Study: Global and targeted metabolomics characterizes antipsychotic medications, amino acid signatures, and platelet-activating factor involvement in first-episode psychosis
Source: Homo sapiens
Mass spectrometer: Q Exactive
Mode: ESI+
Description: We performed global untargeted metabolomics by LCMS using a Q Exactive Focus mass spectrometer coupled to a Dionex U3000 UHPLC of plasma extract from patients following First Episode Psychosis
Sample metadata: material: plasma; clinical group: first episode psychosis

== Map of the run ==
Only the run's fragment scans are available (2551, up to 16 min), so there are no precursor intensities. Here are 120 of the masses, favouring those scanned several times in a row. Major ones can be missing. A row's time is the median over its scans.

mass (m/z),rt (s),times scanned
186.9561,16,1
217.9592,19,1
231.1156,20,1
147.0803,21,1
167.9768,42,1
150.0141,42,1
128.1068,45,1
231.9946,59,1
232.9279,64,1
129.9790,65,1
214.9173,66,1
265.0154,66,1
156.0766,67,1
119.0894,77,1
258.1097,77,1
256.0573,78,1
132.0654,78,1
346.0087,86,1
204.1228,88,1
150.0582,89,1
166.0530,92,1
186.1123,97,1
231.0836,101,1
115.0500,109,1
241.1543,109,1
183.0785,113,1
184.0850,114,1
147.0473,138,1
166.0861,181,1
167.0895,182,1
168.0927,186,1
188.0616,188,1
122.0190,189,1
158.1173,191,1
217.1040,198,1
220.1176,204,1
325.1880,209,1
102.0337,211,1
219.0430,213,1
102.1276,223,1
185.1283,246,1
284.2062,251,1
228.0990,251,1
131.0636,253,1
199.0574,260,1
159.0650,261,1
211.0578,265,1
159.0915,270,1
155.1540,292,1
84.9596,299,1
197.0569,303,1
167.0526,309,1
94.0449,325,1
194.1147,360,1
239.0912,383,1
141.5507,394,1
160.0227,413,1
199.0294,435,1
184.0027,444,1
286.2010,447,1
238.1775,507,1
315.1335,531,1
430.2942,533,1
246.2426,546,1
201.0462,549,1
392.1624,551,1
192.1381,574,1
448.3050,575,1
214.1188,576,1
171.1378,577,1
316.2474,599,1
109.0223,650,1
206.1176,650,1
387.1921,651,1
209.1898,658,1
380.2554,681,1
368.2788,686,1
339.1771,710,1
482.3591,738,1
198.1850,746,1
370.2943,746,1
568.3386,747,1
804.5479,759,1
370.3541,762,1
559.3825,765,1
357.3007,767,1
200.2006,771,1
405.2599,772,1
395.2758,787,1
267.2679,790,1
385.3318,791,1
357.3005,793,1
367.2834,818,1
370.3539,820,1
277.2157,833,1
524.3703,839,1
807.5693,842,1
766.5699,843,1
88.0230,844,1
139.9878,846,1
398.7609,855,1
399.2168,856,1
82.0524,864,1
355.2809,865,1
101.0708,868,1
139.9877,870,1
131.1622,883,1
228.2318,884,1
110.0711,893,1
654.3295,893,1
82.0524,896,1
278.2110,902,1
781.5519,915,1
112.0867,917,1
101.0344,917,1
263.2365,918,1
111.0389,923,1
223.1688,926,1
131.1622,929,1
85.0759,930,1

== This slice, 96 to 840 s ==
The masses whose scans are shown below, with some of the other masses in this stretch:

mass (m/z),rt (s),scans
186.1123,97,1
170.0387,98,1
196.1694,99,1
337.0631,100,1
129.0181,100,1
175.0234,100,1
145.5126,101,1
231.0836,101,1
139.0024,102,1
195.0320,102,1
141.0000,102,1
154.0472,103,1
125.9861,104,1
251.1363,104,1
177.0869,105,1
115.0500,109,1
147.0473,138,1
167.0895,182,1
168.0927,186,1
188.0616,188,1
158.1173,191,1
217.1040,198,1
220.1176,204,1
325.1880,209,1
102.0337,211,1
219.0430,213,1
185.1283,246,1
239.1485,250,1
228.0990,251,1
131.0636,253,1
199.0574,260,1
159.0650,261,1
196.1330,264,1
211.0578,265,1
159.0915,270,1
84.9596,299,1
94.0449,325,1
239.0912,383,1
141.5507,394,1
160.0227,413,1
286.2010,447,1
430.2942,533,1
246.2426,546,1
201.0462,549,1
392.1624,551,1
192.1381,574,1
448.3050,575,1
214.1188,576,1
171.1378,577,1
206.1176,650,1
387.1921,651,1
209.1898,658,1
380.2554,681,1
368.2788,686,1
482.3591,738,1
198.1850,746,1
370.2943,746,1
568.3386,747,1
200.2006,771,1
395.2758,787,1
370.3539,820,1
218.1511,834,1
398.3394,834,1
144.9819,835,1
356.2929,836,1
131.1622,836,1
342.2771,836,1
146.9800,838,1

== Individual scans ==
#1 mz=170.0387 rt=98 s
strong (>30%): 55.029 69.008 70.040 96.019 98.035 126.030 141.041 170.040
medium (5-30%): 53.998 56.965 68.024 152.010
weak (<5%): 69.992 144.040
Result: Likely Uric acid, O=c1[nH]c(=O)c2[nH]c(O)nc2[nH]1 (C5H4N4O3, [M+H]+). Class: Imidazopyrimidines. What was isolated is the M+1 isotope of that ion.

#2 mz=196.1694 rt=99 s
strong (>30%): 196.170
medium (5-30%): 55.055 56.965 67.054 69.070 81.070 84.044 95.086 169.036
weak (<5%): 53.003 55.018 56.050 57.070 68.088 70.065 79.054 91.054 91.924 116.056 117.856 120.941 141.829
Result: Likely formula C12H21NO ([M+H]+, ion C12H22NO+).
Peak assignments:
- m/z 196.170 C12H22NO+ precursor
- m/z 95.086 C7H11+
- m/z 91.054 C7H7+
- m/z 84.044 C4H6NO+
- m/z 81.070 C6H9+
- m/z 79.054 C6H7+
- m/z 70.065 C4H8N+
- m/z 69.070 C5H9+
- m/z 67.054 C5H7+
- m/z 57.070 C4H9+
- m/z 56.050 C3H6N+
- m/z 55.055 C4H7+
- m/z 55.018 C3H3O+
- m/z 53.003 C3HO+

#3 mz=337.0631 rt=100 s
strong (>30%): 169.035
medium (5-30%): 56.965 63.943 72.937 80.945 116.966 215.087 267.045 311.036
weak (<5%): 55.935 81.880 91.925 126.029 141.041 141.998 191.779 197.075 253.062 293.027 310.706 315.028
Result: Likely inorganic or metal-containing ion.

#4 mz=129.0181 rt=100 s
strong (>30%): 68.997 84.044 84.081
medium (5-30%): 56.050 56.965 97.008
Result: Precursor loses C2H4O2 to 68.997.

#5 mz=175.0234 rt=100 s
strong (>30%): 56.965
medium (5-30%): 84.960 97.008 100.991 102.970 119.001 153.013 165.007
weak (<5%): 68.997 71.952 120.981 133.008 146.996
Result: Ion formula probably C6H7O6+. This spectrum alone may not be enough to confirm it. Much of the strong signal is not assigned to this ion.

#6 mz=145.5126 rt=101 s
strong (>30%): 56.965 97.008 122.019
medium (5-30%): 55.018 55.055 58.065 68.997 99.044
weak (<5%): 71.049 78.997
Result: Unassigned.

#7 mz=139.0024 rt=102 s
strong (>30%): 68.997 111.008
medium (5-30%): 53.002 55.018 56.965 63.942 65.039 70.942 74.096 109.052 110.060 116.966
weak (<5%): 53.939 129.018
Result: Composition C6H3O4+; not identified further.
Peak assignments:
- m/z 111.008 C5H3O3+
- m/z 68.997 C3HO2+
- m/z 55.018 C3H3O+
- m/z 53.002 C3HO+

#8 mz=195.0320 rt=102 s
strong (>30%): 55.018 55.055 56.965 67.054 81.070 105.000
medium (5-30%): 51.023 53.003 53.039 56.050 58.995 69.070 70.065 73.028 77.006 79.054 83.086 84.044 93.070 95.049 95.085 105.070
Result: Small ions: 79.054 C6H7+, 73.028 C3H5O2+, 69.070 C5H9+, 67.054 C5H7+, 56.050 C3H6N+, 55.055 C4H7+, 55.018 C3H3O+, 53.039 C4H5+, 51.023 C4H3+.

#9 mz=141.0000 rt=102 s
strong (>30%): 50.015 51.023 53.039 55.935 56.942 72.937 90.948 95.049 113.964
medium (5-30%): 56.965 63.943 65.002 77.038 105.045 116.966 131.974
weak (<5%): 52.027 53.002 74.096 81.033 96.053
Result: Composition C6H5O2S+; not identified further. Much of the strong signal is not assigned to this ion.

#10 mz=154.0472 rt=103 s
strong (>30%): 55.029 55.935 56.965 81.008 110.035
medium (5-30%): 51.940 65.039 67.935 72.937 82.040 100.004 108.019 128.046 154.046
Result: Likely inorganic or metal-containing ion. A better scan would help confirm this.

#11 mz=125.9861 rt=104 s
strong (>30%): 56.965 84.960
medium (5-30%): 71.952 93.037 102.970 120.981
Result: Likely inorganic or metal-containing ion.

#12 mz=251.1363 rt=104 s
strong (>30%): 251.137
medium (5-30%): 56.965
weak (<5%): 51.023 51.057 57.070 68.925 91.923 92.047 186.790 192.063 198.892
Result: Composition C11H20N2NaO3+; not identified further. Another ion of the same compound would help confirm this.

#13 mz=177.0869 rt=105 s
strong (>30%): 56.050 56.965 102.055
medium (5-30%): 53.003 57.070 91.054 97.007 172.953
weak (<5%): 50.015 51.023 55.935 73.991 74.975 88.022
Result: Ion formula probably C6H13N2O4+. Class: Carboxylic acids and derivatives.
Peak assignments:
- m/z 102.055 C4H8NO2+
- m/z 57.070 C4H9+
- m/z 56.050 C3H6N+
- m/z 53.003 C3HO+
- m/z 51.023 C4H3+

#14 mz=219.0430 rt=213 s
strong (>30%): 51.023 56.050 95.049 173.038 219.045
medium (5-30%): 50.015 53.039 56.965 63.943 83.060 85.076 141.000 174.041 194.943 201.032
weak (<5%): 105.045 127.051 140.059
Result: Ion C7H11N2O4S+; neutral C7H10N2O4S, RDBE 4; structure open.
Peak assignments:
- m/z 219.045 C7H11N2O4S+ precursor
- m/z 201.032 C7H9N2O3S+
- m/z 173.038 C6H9N2O2S+
- m/z 141.000 C6H5O2S+
- m/z 95.049 C6H7O+
- m/z 85.076 C4H9N2+
- m/z 83.060 C4H7N2+
- m/z 56.050 C3H6N+
- m/z 53.039 C4H5+
- m/z 51.023 C4H3+
- m/z 50.015 C4H2+•

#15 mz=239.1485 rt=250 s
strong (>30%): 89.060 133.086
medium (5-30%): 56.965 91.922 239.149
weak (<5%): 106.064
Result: Composition C10H23O6+; not identified further. May be an in-source fragment.
Peak assignments:
- m/z 239.149 C10H23O6+ precursor
- m/z 133.086 C6H13O3+
- m/z 89.060 C4H9O2+

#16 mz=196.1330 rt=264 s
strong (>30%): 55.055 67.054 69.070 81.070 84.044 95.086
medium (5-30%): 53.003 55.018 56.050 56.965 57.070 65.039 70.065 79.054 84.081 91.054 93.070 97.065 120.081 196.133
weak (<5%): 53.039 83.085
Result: Composition C11H18NO2+; not identified further.
Peak assignments:
- m/z 196.133 C11H18NO2+ precursor
- m/z 120.081 C8H10N+
- m/z 97.065 C6H9O+
- m/z 95.086 C7H11+
- m/z 93.070 C7H9+
- m/z 91.054 C7H7+
- m/z 84.081 C5H10N+
- m/z 84.044 C4H6NO+
- m/z 83.085 C6H11+
- m/z 81.070 C6H9+
- m/z 79.054 C6H7+
- m/z 70.065 C4H8N+
- m/z 69.070 C5H9+
- m/z 67.054 C5H7+
- m/z 65.039 C5H5+
- m/z 57.070 C4H9+
- m/z 56.050 C3H6N+
- m/z 55.055 C4H7+
- m/z 55.018 C3H3O+
- m/z 53.039 C4H5+
- m/z 53.003 C3HO+

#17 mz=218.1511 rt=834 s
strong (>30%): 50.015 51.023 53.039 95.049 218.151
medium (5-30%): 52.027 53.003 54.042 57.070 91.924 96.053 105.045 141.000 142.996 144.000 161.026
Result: Likely formula C12H21NO ([M+Na]+, ion C12H21NNaO+). Another ion of the same compound would help confirm this.
Peak assignments:
- m/z 218.151 C12H21NNaO+ precursor
- m/z 95.049 C6H7O+
- m/z 57.070 C4H9+
- m/z 53.039 C4H5+
- m/z 53.003 C3HO+
- m/z 51.023 C4H3+
- m/z 50.015 C4H2+•

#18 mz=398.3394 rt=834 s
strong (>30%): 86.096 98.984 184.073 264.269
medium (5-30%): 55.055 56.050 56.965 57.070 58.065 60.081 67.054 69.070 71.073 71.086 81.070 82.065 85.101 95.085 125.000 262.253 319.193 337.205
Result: Small ions: 95.085 C7H11+, 86.096 C5H12N+, 85.101 C6H13+, 82.065 C5H8N+, 81.070 C6H9+, 71.086 C5H11+, 69.070 C5H9+, 67.054 C5H7+, 60.081 C3H10N+, 58.065 C3H8N+, 57.070 C4H9+, 56.050 C3H6N+, 55.055 C4H7+.

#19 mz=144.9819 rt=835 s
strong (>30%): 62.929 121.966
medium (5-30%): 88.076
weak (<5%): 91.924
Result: Likely inorganic or metal-containing ion.

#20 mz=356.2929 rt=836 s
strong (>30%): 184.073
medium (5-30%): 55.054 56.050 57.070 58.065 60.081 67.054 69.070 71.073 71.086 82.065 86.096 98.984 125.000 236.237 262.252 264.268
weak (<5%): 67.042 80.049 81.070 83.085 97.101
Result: Small ions: 86.096 C5H12N+, 82.065 C5H8N+, 71.086 C5H11+, 69.070 C5H9+, 67.054 C5H7+, 60.081 C3H10N+, 58.065 C3H8N+, 57.070 C4H9+, 56.050 C3H6N+, 55.054 C4H7+.

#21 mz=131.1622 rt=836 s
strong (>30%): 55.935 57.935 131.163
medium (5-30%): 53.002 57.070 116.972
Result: Likely inorganic or metal-containing ion. A better scan would help confirm this.

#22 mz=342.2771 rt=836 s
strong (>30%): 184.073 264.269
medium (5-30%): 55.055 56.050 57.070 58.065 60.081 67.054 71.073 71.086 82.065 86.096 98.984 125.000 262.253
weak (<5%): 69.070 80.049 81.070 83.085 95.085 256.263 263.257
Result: Small ions: 86.096 C5H12N+, 82.065 C5H8N+, 71.086 C5H11+, 67.054 C5H7+, 60.081 C3H10N+, 58.065 C3H8N+, 57.070 C4H9+, 56.050 C3H6N+, 55.055 C4H7+.

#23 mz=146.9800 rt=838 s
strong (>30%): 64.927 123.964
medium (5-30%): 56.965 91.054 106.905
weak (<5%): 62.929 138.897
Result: Likely inorganic or metal-containing ion.

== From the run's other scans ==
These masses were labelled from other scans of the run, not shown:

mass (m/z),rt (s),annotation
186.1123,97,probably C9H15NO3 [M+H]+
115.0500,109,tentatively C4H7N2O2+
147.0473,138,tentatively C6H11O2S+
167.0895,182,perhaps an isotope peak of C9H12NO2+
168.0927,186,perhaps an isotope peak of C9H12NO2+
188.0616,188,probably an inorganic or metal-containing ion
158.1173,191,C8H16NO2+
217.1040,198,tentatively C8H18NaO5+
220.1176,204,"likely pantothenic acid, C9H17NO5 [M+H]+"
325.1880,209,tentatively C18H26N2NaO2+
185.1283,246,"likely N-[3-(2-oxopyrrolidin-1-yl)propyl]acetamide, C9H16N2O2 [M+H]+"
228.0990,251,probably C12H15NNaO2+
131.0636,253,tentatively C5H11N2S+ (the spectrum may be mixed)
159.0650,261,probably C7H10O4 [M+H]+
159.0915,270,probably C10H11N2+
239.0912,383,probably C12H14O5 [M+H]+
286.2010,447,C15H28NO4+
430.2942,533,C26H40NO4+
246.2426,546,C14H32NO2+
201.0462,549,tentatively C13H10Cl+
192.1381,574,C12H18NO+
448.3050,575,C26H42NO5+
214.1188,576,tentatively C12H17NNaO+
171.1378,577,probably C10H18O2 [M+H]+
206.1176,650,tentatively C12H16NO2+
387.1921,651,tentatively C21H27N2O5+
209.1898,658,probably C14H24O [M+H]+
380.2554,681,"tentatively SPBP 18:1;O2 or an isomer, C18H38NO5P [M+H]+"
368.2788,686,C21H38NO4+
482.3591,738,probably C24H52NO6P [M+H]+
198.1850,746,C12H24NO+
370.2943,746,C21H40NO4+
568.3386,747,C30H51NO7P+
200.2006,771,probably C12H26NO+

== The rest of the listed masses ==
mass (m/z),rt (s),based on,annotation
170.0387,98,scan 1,perhaps an isotope peak of C5H5N4O3+
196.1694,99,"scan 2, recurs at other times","probably C12H21NO [M+H]+ (perhaps background, or a peak's tail)"
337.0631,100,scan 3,probably an inorganic or metal-containing ion
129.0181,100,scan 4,unknown
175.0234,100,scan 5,tentatively C6H7O6+ (the spectrum may be mixed)
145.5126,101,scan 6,unknown
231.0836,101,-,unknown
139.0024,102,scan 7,C6H3O4+
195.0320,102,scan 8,unknown
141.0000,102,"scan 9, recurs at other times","probably C6H5O2S+ (the spectrum may be mixed) (perhaps background, or a peak's tail)"
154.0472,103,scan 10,probably an inorganic or metal-containing ion
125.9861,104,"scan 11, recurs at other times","probably an inorganic or metal-containing ion (perhaps background, or a peak's tail)"
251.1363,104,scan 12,probably C11H20N2NaO3+
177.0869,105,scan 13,tentatively C6H13N2O4+
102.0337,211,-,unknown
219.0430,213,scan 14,C7H11N2O4S+
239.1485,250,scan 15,C10H23O6+
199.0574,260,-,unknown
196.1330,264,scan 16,C11H18NO2+
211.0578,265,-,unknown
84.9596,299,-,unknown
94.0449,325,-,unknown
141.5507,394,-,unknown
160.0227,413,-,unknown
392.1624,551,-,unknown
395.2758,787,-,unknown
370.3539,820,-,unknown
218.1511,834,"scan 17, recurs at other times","probably C12H21NO [M+Na]+ (perhaps background, or a peak's tail)"
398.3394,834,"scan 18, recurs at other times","unknown (perhaps background, or a peak's tail)"
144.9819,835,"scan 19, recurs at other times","probably an inorganic or metal-containing ion (perhaps background, or a peak's tail)"
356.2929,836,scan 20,unknown
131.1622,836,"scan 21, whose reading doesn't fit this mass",unknown
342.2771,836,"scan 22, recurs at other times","unknown (perhaps background, or a peak's tail)"
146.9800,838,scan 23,probably an inorganic or metal-containing ion